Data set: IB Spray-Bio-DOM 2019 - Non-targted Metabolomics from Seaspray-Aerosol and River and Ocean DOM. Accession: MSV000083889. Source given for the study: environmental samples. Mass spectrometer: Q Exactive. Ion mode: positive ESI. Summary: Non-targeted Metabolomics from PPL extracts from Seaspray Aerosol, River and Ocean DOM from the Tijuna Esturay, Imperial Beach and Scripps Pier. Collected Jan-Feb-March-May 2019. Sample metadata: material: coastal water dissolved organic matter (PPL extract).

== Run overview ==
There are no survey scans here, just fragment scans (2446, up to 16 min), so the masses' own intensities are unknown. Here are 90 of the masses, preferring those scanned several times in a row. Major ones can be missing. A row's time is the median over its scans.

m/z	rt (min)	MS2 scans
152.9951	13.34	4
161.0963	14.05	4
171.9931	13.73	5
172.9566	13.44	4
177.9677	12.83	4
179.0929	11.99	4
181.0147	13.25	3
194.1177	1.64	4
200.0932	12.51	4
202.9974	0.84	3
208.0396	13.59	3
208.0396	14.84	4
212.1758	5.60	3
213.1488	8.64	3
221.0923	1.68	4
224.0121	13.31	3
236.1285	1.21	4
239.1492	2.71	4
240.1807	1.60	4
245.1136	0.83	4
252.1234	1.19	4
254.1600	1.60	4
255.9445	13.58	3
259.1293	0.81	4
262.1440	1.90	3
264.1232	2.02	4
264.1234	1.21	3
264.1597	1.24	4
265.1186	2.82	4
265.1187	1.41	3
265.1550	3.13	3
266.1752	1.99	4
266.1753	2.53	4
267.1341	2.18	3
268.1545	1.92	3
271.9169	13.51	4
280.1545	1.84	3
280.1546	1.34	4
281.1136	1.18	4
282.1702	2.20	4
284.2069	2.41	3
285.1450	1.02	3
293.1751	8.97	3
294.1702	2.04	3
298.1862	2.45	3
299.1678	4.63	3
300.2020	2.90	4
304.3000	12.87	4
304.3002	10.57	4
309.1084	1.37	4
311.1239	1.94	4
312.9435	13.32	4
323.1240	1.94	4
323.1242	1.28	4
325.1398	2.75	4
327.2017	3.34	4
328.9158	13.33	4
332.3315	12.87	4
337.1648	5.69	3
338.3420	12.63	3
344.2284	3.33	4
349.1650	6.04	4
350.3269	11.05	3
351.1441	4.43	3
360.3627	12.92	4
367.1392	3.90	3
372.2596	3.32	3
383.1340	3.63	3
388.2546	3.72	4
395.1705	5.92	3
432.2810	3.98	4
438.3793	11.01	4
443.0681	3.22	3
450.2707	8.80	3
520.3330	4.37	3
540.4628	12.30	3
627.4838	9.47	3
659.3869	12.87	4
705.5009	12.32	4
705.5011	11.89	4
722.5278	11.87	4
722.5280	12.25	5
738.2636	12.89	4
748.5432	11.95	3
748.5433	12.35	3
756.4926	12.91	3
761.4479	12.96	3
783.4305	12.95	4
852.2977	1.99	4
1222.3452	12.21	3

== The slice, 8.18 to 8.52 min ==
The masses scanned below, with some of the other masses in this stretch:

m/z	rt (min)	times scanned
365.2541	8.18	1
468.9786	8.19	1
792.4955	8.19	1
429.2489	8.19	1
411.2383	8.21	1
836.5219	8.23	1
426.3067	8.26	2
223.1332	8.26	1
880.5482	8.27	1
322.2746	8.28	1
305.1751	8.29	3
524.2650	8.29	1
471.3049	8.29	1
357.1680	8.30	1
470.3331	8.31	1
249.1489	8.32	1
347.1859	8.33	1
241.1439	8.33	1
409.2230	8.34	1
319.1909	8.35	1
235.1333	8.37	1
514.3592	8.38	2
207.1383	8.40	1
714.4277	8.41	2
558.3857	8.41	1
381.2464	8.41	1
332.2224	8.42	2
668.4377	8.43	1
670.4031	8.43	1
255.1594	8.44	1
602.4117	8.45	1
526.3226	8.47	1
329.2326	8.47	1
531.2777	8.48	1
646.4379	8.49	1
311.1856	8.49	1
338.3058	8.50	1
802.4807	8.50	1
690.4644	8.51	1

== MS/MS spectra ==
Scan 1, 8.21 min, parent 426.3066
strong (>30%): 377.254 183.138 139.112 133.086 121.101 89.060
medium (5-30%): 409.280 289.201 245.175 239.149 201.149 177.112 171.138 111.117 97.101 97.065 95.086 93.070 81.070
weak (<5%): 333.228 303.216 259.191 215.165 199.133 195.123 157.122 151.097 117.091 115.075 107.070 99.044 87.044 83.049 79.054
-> Likely formula C20H40O8 ([M+NH4]+, ion C20H44NO8+).
Ranked candidates for C20H40O8 [M+NH4]+: 0.13 COC(=O)CCCCCCCCOCCOCCOCCOCCOCCO (in silico); 0.87 not listed
Peak formulas, by exact mass: 409.280 = C20H41O8+; 377.254 = C19H37O7+; 239.149 = C10H23O6+; 201.149 = C11H21O3+; 183.138 = C11H19O2+; 177.112 = C8H17O4+; 171.138 = C10H19O2+; 157.122 = C9H17O2+; 139.112 = C9H15O+; 133.086 = C6H13O3+; 121.101 = C9H13+; 111.117 = C8H15+; 97.101 = C7H13+; 97.065 = C6H9O+; 95.086 = C7H11+; 93.070 = C7H9+; 89.060 = C4H9O2+; 81.070 = C6H9+; 79.054 = C6H7+

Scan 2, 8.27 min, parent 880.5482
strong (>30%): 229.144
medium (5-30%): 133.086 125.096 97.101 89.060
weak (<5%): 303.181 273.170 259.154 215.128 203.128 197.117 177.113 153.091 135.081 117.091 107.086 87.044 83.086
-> Likely formula C40H78O19 ([M+NH4]+, ion C40H82NO19+).
Ranked candidates for C40H78O19 [M+NH4]+: 0.12 COC(=O)CCCCCCCC(=O)OCCOCCOCCOCCOCCOCCOCCOCCOCCOCCOCCOCCOCCOCCOCCO (in silico); 0.03 O=C(O)CCCCCCCCC(=O)OCCOCCOCCOCCOCCOCCOCCOCCOCCOCCOCCOCCOCCOCCOCCO (in silico); 0.85 not listed
Peak formulas, by exact mass: 229.144 = C12H21O4+; 133.086 = C6H13O3+; 125.096 = C8H13O+; 97.101 = C7H13+; 89.060 = C4H9O2+

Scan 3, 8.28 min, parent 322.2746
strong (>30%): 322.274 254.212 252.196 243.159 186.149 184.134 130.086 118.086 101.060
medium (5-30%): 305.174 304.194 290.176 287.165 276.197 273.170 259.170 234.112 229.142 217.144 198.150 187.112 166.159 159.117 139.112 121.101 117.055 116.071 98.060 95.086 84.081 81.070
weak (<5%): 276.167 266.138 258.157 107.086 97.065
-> Ion formula probably C20H36NO2+.
Peak formulas, by exact mass: 322.274 = precursor; 254.212 = C15H28NO2+; 252.196 = C15H26NO2+; 198.150 = C11H20NO2+; 186.149 = C10H20NO2+; 184.134 = C10H18NO2+; 166.159 = C11H20N+; 159.117 = C12H15+; 139.112 = C9H15O+; 130.086 = C6H12NO2+; 121.101 = C9H13+; 118.086 = C5H12NO2+; 116.071 = C5H10NO2+; 107.086 = C8H11+; 101.060 = C5H9O2+; 98.060 = C5H8NO+; 97.065 = C6H9O+; 95.086 = C7H11+; 84.081 = C5H10N+; 81.070 = C6H9+

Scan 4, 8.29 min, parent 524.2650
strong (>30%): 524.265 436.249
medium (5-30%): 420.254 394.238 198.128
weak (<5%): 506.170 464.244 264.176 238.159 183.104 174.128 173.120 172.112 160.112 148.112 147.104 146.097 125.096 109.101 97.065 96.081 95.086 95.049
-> Ion formula probably C30H38NO7+.
Peak formulas, by exact mass: 524.265 = precursor; 464.244 = C28H34NO5+; 436.249 = C27H34NO4+; 420.254 = C27H34NO3+; 394.238 = C25H32NO3+; 198.128 = C14H16N+; 148.112 = C10H14N+; 147.104 = C10H13N+•

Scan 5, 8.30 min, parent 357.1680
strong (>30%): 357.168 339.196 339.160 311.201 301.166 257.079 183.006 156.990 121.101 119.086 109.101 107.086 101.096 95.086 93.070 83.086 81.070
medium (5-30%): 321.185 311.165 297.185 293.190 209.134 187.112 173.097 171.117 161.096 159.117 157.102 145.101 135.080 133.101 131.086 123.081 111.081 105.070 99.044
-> Ion formula probably C19H26NaO5+. Another ion of the same compound would help confirm this.
Peak formulas, by exact mass: 357.168 = precursor; 257.079 = C13H14NaO4+; 187.112 = C13H15O+; 173.097 = C12H13O+; 171.117 = C13H15+; 161.096 = C11H13O+; 159.117 = C12H15+; 157.102 = C12H13+; 145.101 = C11H13+; 135.080 = C9H11O+; 133.101 = C10H13+; 131.086 = C10H11+; 123.081 = C8H11O+; 121.101 = C9H13+; 119.086 = C9H11+; 111.081 = C7H11O+; 109.101 = C8H13+; 107.086 = C8H11+; 105.070 = C8H9+; 101.096 = C6H13O+; 99.044 = C5H7O2+; 95.086 = C7H11+; 93.070 = C7H9+; 83.086 = C6H11+; 81.070 = C6H9+

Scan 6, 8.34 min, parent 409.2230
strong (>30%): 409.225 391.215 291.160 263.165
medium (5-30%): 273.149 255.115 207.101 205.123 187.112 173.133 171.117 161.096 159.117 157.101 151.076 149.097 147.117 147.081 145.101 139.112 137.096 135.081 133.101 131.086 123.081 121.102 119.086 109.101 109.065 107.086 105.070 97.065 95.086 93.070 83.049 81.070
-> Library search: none. No formula scored well. Precursor loses C6H10O4 to 263.165. By mass alone: 173.133 C13H17+, 171.117 C13H15+, 161.096 C11H13O+, 159.117 C12H15+, 157.101 C12H13+, 151.076 C9H11O2+, 149.097 C10H13O+, 147.117 C11H15+, 145.101 C11H13+, 139.112 C9H15O+, 137.096 C9H13O+, 135.081 C9H11O+, 133.101 C10H13+, 131.086 C10H11+, 123.081 C8H11O+, 121.102 C9H13+, 119.086 C9H11+, 109.101 C8H13+, 109.065 C7H9O+, 107.086 C8H11+, 105.070 C8H9+, 97.065 C6H9O+, 95.086 C7H11+, 93.070 C7H9+, 83.049 C5H7O+, 81.070 C6H9+.

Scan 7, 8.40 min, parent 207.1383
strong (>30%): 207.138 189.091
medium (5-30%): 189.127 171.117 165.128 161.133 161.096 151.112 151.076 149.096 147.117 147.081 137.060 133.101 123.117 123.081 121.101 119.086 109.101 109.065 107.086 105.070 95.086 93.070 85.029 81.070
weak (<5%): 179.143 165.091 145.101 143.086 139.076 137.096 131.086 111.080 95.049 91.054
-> The ion is C13H19O2+.
Peak formulas, by exact mass: 207.138 = precursor; 189.127 = C13H17O+; 179.143 = C12H19O+; 171.117 = C13H15+; 165.128 = C11H17O+; 165.091 = C10H13O2+; 161.133 = C12H17+; 161.096 = C11H13O+; 151.112 = C10H15O+; 151.076 = C9H11O2+; 149.096 = C10H13O+; 147.117 = C11H15+; 147.081 = C10H11O+; 145.101 = C11H13+; 143.086 = C11H11+; 139.076 = C8H11O2+; 137.096 = C9H13O+; 137.060 = C8H9O2+; 133.101 = C10H13+; 131.086 = C10H11+; 123.117 = C9H15+; 123.081 = C8H11O+; 121.101 = C9H13+; 119.086 = C9H11+; 111.080 = C7H11O+; 109.101 = C8H13+; 109.065 = C7H9O+; 107.086 = C8H11+; 105.070 = C8H9+; 95.086 = C7H11+; 95.049 = C6H7O+; 93.070 = C7H9+; 91.054 = C7H7+; 85.029 = C4H5O2+; 81.070 = C6H9+

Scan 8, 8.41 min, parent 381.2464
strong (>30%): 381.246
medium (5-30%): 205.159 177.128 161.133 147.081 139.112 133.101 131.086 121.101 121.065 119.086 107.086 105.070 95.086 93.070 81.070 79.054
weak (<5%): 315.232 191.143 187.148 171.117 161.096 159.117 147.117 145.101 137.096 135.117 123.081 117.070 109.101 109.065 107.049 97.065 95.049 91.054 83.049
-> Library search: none. Tentative formulas, best first: C22H37O3S+, score 0.52. Under C22H37O3S+: fragment formulas: 315.232 C21H31O2+, 205.159 C14H21O+, 191.143 C13H19O+, 187.148 C14H19+, 177.128 C12H17O+, 171.117 C13H15+, 161.133 C12H17+, 161.096 C11H13O+, 159.117 C12H15+, 147.117 C11H15+, 147.081 C10H11O+, 145.101 C11H13+, 139.112 C9H15O+, 137.096 C9H13O+, 135.117 C10H15+, 133.101 C10H13+, 131.086 C10H11+, 123.081 C8H11O+, 121.101 C9H13+, 121.065 C8H9O+, 119.086 C9H11+, 117.070 C9H9+, 109.101 C8H13+, 109.065 C7H9O+, 107.086 C8H11+, 107.049 C7H7O+, 105.070 C8H9+, 97.065 C6H9O+, 95.086 C7H11+, 95.049 C6H7O+, 93.070 C7H9+, 91.054 C7H7+, 83.049 C5H7O+, 81.070 C6H9+, 79.054 C6H7+.

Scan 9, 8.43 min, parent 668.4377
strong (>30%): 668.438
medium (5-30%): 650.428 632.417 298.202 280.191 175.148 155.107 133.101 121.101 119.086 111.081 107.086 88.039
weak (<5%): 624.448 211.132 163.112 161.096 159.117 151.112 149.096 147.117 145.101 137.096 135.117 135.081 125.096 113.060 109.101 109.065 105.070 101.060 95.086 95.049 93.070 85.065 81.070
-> The ion is C36H62NO10+.
Peak formulas, by exact mass: 668.438 = precursor; 650.428 = C36H60NO9+; 632.417 = C36H58NO8+; 624.448 = C35H62NO8+; 298.202 = C16H28NO4+; 280.191 = C16H26NO3+; 175.148 = C13H19+; 163.112 = C11H15O+; 161.096 = C11H13O+; 159.117 = C12H15+; 155.107 = C9H15O2+; 151.112 = C10H15O+; 149.096 = C10H13O+; 147.117 = C11H15+; 145.101 = C11H13+; 137.096 = C9H13O+; 135.117 = C10H15+; 135.081 = C9H11O+; 133.101 = C10H13+; 125.096 = C8H13O+; 121.101 = C9H13+; 119.086 = C9H11+; 113.060 = C6H9O2+; 111.081 = C7H11O+; 109.101 = C8H13+; 109.065 = C7H9O+; 107.086 = C8H11+; 105.070 = C8H9+; 101.060 = C5H9O2+; 95.086 = C7H11+; 95.049 = C6H7O+; 93.070 = C7H9+; 88.039 = C3H6NO2+; 85.065 = C5H9O+; 81.070 = C6H9+

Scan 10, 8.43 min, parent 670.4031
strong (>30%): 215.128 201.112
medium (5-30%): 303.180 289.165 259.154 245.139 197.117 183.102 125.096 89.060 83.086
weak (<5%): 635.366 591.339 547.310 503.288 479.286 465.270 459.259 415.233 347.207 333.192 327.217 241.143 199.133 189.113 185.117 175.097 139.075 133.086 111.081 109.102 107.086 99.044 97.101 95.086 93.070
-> Likely formula C31H56O14 ([M+NH4]+, ion C31H60NO14+). Likely class: Carboxylic acids and derivatives.
Ranked candidates for C31H56O14 [M+NH4]+: 0.19 O=C(O)CCCCCCCC(=O)OCCOCCOCCOCCOCCOCCOCCOC(=O)CCCCCCC(=O)O (in silico); 0.81 not listed
Peak formulas, by exact mass: 303.180 = C15H27O6+; 289.165 = C14H25O6+; 259.154 = C13H23O5+; 245.139 = C12H21O5+; 215.128 = C11H19O4+; 201.112 = C10H17O4+; 197.117 = C11H17O3+; 183.102 = C10H15O3+; 125.096 = C8H13O+; 111.081 = C7H11O+; 99.044 = C5H7O2+; 97.101 = C7H13+; 89.060 = C4H9O2+; 83.086 = C6H11+

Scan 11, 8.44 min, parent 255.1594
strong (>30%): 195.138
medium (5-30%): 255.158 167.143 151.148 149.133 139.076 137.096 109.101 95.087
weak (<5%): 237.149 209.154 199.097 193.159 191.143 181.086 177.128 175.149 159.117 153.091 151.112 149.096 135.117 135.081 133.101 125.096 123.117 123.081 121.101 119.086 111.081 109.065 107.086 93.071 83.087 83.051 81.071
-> The ion is C14H23O4+.
Peak formulas, by exact mass: 255.158 = precursor; 195.138 = C12H19O2+; 193.159 = C13H21O+; 191.143 = C13H19O+; 167.143 = C11H19O+; 151.148 = C11H19+; 149.133 = C11H17+; 139.076 = C8H11O2+; 137.096 = C9H13O+; 135.081 = C9H11O+; 125.096 = C8H13O+; 111.081 = C7H11O+; 109.101 = C8H13+

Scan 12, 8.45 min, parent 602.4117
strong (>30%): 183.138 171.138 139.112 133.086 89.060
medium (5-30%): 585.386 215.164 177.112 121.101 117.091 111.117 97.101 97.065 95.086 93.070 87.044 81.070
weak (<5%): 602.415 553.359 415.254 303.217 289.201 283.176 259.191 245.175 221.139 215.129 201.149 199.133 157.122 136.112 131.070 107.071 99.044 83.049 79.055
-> Likely formula C28H56O12 ([M+NH4]+, ion C28H60NO12+). Likely class: Fatty Acyls.
Peak formulas, by exact mass: 602.415 = precursor; 585.386 = C28H57O12+; 259.191 = C14H27O4+; 245.175 = C13H25O4+; 215.164 = C12H23O3+; 201.149 = C11H21O3+; 183.138 = C11H19O2+; 177.112 = C8H17O4+; 171.138 = C10H19O2+; 139.112 = C9H15O+; 133.086 = C6H13O3+; 121.101 = C9H13+; 117.091 = C6H13O2+; 111.117 = C8H15+; 97.101 = C7H13+; 97.065 = C6H9O+; 95.086 = C7H11+; 93.070 = C7H9+; 89.060 = C4H9O2+; 87.044 = C4H7O2+; 83.049 = C5H7O+; 81.070 = C6H9+

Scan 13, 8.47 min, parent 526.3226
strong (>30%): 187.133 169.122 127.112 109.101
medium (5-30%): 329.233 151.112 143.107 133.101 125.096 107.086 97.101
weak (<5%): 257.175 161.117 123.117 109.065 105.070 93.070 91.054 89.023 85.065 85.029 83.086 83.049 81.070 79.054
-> Likely formula C24H44O11 ([M+NH4]+, ion C24H48NO11+).
Peak formulas, by exact mass: 329.233 = C18H33O5+; 187.133 = C10H19O3+; 169.122 = C10H17O2+; 151.112 = C10H15O+; 143.107 = C8H15O2+; 133.101 = C10H13+; 127.112 = C8H15O+; 125.096 = C8H13O+; 123.117 = C9H15+; 109.101 = C8H13+; 107.086 = C8H11+; 97.101 = C7H13+; 81.070 = C6H9+

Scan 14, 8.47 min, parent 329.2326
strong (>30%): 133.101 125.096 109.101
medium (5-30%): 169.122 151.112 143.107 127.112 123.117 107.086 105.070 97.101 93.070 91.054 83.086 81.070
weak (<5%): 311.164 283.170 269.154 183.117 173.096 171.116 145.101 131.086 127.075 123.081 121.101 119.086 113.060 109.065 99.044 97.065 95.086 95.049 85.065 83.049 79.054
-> The ion is C18H33O5+.
Peak formulas, by exact mass: 169.122 = C10H17O2+; 151.112 = C10H15O+; 143.107 = C8H15O2+; 133.101 = C10H13+; 127.112 = C8H15O+; 125.096 = C8H13O+; 123.117 = C9H15+; 109.101 = C8H13+; 107.086 = C8H11+; 105.070 = C8H9+; 97.101 = C7H13+; 93.070 = C7H9+; 91.054 = C7H7+; 83.086 = C6H11+; 83.049 = C5H7O+; 81.070 = C6H9+; 79.054 = C6H7+

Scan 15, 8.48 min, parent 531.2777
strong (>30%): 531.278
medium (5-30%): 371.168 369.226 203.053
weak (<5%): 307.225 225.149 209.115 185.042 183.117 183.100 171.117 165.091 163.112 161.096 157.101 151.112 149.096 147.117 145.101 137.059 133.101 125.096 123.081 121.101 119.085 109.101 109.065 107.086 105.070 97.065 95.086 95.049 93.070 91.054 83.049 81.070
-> Comes out with scan 13, and the two masses fit one molecule, C24H44O11, as [M+NH4]+ there and [M+Na]+ here. So this ion is probably C24H44NaO11+.
Peak formulas, by exact mass: 531.278 = precursor; 371.168 = C16H28NaO8+; 369.226 = C18H34NaO6+; 307.225 = C17H32NaO3+; 225.149 = C13H21O3+; 209.115 = C10H18NaO3+; 203.053 = C6H12NaO6+; 185.042 = C6H10NaO5+; 183.117 = C14H15+; 183.100 = C8H16NaO3+; 171.117 = C13H15+; 165.091 = C10H13O2+; 163.112 = C11H15O+; 161.096 = C11H13O+; 157.101 = C12H13+; 151.112 = C10H15O+; 149.096 = C10H13O+; 147.117 = C11H15+; 145.101 = C11H13+; 137.059 = C8H9O2+; 133.101 = C10H13+; 125.096 = C8H13O+; 123.081 = C8H11O+; 121.101 = C9H13+; 119.085 = C9H11+; 109.101 = C8H13+; 109.065 = C7H9O+; 107.086 = C8H11+; 105.070 = C8H9+; 97.065 = C6H9O+; 95.086 = C7H11+; 95.049 = C6H7O+; 93.070 = C7H9+; 91.054 = C7H7+; 83.049 = C5H7O+; 81.070 = C6H9+

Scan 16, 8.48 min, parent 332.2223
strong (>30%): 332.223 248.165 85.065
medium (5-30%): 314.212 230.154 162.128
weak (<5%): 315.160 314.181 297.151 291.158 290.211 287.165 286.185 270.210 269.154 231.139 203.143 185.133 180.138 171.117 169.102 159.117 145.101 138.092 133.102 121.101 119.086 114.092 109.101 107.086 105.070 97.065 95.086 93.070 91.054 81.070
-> The ion is C20H30NO3+.
Peak formulas, by exact mass: 332.223 = precursor; 314.212 = C20H28NO2+; 248.165 = C15H22NO2+; 230.154 = C15H20NO+; 162.128 = C11H16N+; 85.065 = C5H9O+

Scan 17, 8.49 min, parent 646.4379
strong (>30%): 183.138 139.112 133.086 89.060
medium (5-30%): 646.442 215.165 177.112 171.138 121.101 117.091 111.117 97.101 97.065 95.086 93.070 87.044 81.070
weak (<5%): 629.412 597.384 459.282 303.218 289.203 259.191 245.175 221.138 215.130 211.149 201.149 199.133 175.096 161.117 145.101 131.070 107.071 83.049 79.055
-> Likely formula C30H60O13 ([M+NH4]+, ion C30H64NO13+). Likely class: Fatty Acyls.
Peak formulas, by exact mass: 646.442 = precursor; 629.412 = C30H61O13+; 245.175 = C13H25O4+; 215.165 = C12H23O3+; 201.149 = C11H21O3+; 183.138 = C11H19O2+; 177.112 = C8H17O4+; 171.138 = C10H19O2+; 139.112 = C9H15O+; 133.086 = C6H13O3+; 121.101 = C9H13+; 117.091 = C6H13O2+; 111.117 = C8H15+; 97.101 = C7H13+; 97.065 = C6H9O+; 95.086 = C7H11+; 93.070 = C7H9+; 89.060 = C4H9O2+; 87.044 = C4H7O2+; 83.049 = C5H7O+; 81.070 = C6H9+; 79.055 = C6H7+

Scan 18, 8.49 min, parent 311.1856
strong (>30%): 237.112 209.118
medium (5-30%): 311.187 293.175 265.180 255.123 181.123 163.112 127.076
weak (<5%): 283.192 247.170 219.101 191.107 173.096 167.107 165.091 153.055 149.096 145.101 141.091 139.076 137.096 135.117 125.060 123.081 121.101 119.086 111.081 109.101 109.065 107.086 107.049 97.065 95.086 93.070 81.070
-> The ion is C17H27O5+.
Peak formulas, by exact mass: 311.187 = precursor; 293.175 = C17H25O4+; 265.180 = C16H25O3+; 255.123 = C13H19O5+; 237.112 = C13H17O4+; 209.118 = C12H17O3+; 191.107 = C12H15O2+; 181.123 = C11H17O2+; 163.112 = C11H15O+; 127.076 = C7H11O2+

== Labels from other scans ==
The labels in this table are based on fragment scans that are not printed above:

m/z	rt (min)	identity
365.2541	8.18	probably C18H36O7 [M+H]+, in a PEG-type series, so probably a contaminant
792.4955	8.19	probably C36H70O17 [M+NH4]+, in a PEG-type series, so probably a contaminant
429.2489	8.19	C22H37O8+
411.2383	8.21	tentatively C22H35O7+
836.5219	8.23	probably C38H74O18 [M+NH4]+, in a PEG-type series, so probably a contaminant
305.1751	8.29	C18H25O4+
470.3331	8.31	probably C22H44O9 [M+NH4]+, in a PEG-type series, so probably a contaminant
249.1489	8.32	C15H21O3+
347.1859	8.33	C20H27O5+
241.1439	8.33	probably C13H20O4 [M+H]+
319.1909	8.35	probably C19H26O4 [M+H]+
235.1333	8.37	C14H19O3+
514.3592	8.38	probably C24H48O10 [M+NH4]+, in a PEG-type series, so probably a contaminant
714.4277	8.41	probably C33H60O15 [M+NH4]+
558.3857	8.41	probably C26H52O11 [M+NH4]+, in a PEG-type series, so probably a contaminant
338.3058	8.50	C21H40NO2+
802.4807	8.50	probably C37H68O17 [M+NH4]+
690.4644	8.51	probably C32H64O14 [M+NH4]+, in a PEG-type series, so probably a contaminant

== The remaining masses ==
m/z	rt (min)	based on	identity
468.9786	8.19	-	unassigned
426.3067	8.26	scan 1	probably C20H40O8 [M+NH4]+, in a PEG-type series, so probably a contaminant
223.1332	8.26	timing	probably [M+H-H2O]+ of the molecule that gives 241.1439 (C13H20O4)
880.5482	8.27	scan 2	probably C40H78O19 [M+NH4]+, in a PEG-type series, so probably a contaminant
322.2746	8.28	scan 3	tentatively C20H36NO2+
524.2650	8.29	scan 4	tentatively C30H38NO7+
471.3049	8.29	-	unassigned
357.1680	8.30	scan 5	tentatively C19H26NaO5+
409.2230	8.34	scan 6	unassigned
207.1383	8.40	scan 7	C13H19O2+
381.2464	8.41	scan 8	unassigned
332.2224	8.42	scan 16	C20H30NO3+
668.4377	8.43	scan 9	C36H62NO10+
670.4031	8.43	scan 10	probably C31H56O14 [M+NH4]+
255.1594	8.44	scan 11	C14H23O4+
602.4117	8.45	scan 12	probably C28H56O12 [M+NH4]+, in a PEG-type series, so probably a contaminant
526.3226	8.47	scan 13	probably C24H44O11 [M+NH4]+
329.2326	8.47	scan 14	C18H33O5+
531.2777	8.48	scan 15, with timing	probably [M+Na]+ of the molecule that gives 526.3226 (C24H44O11)
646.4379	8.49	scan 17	probably C30H60O13 [M+NH4]+, in a PEG-type series, so probably a contaminant
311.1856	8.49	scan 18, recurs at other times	C17H27O5+ (perhaps background, or a peak's tail)

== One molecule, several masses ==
- At 8.33 min, 2 masses probably come from one molecule, C13H20O4: 241.1439 [M+H]+ and 223.1332 [M+H-H2O]+.
- At 8.47 min, 2 masses probably come from one molecule, C24H44O11: 526.3226 [M+NH4]+ and 531.2777 [M+Na]+.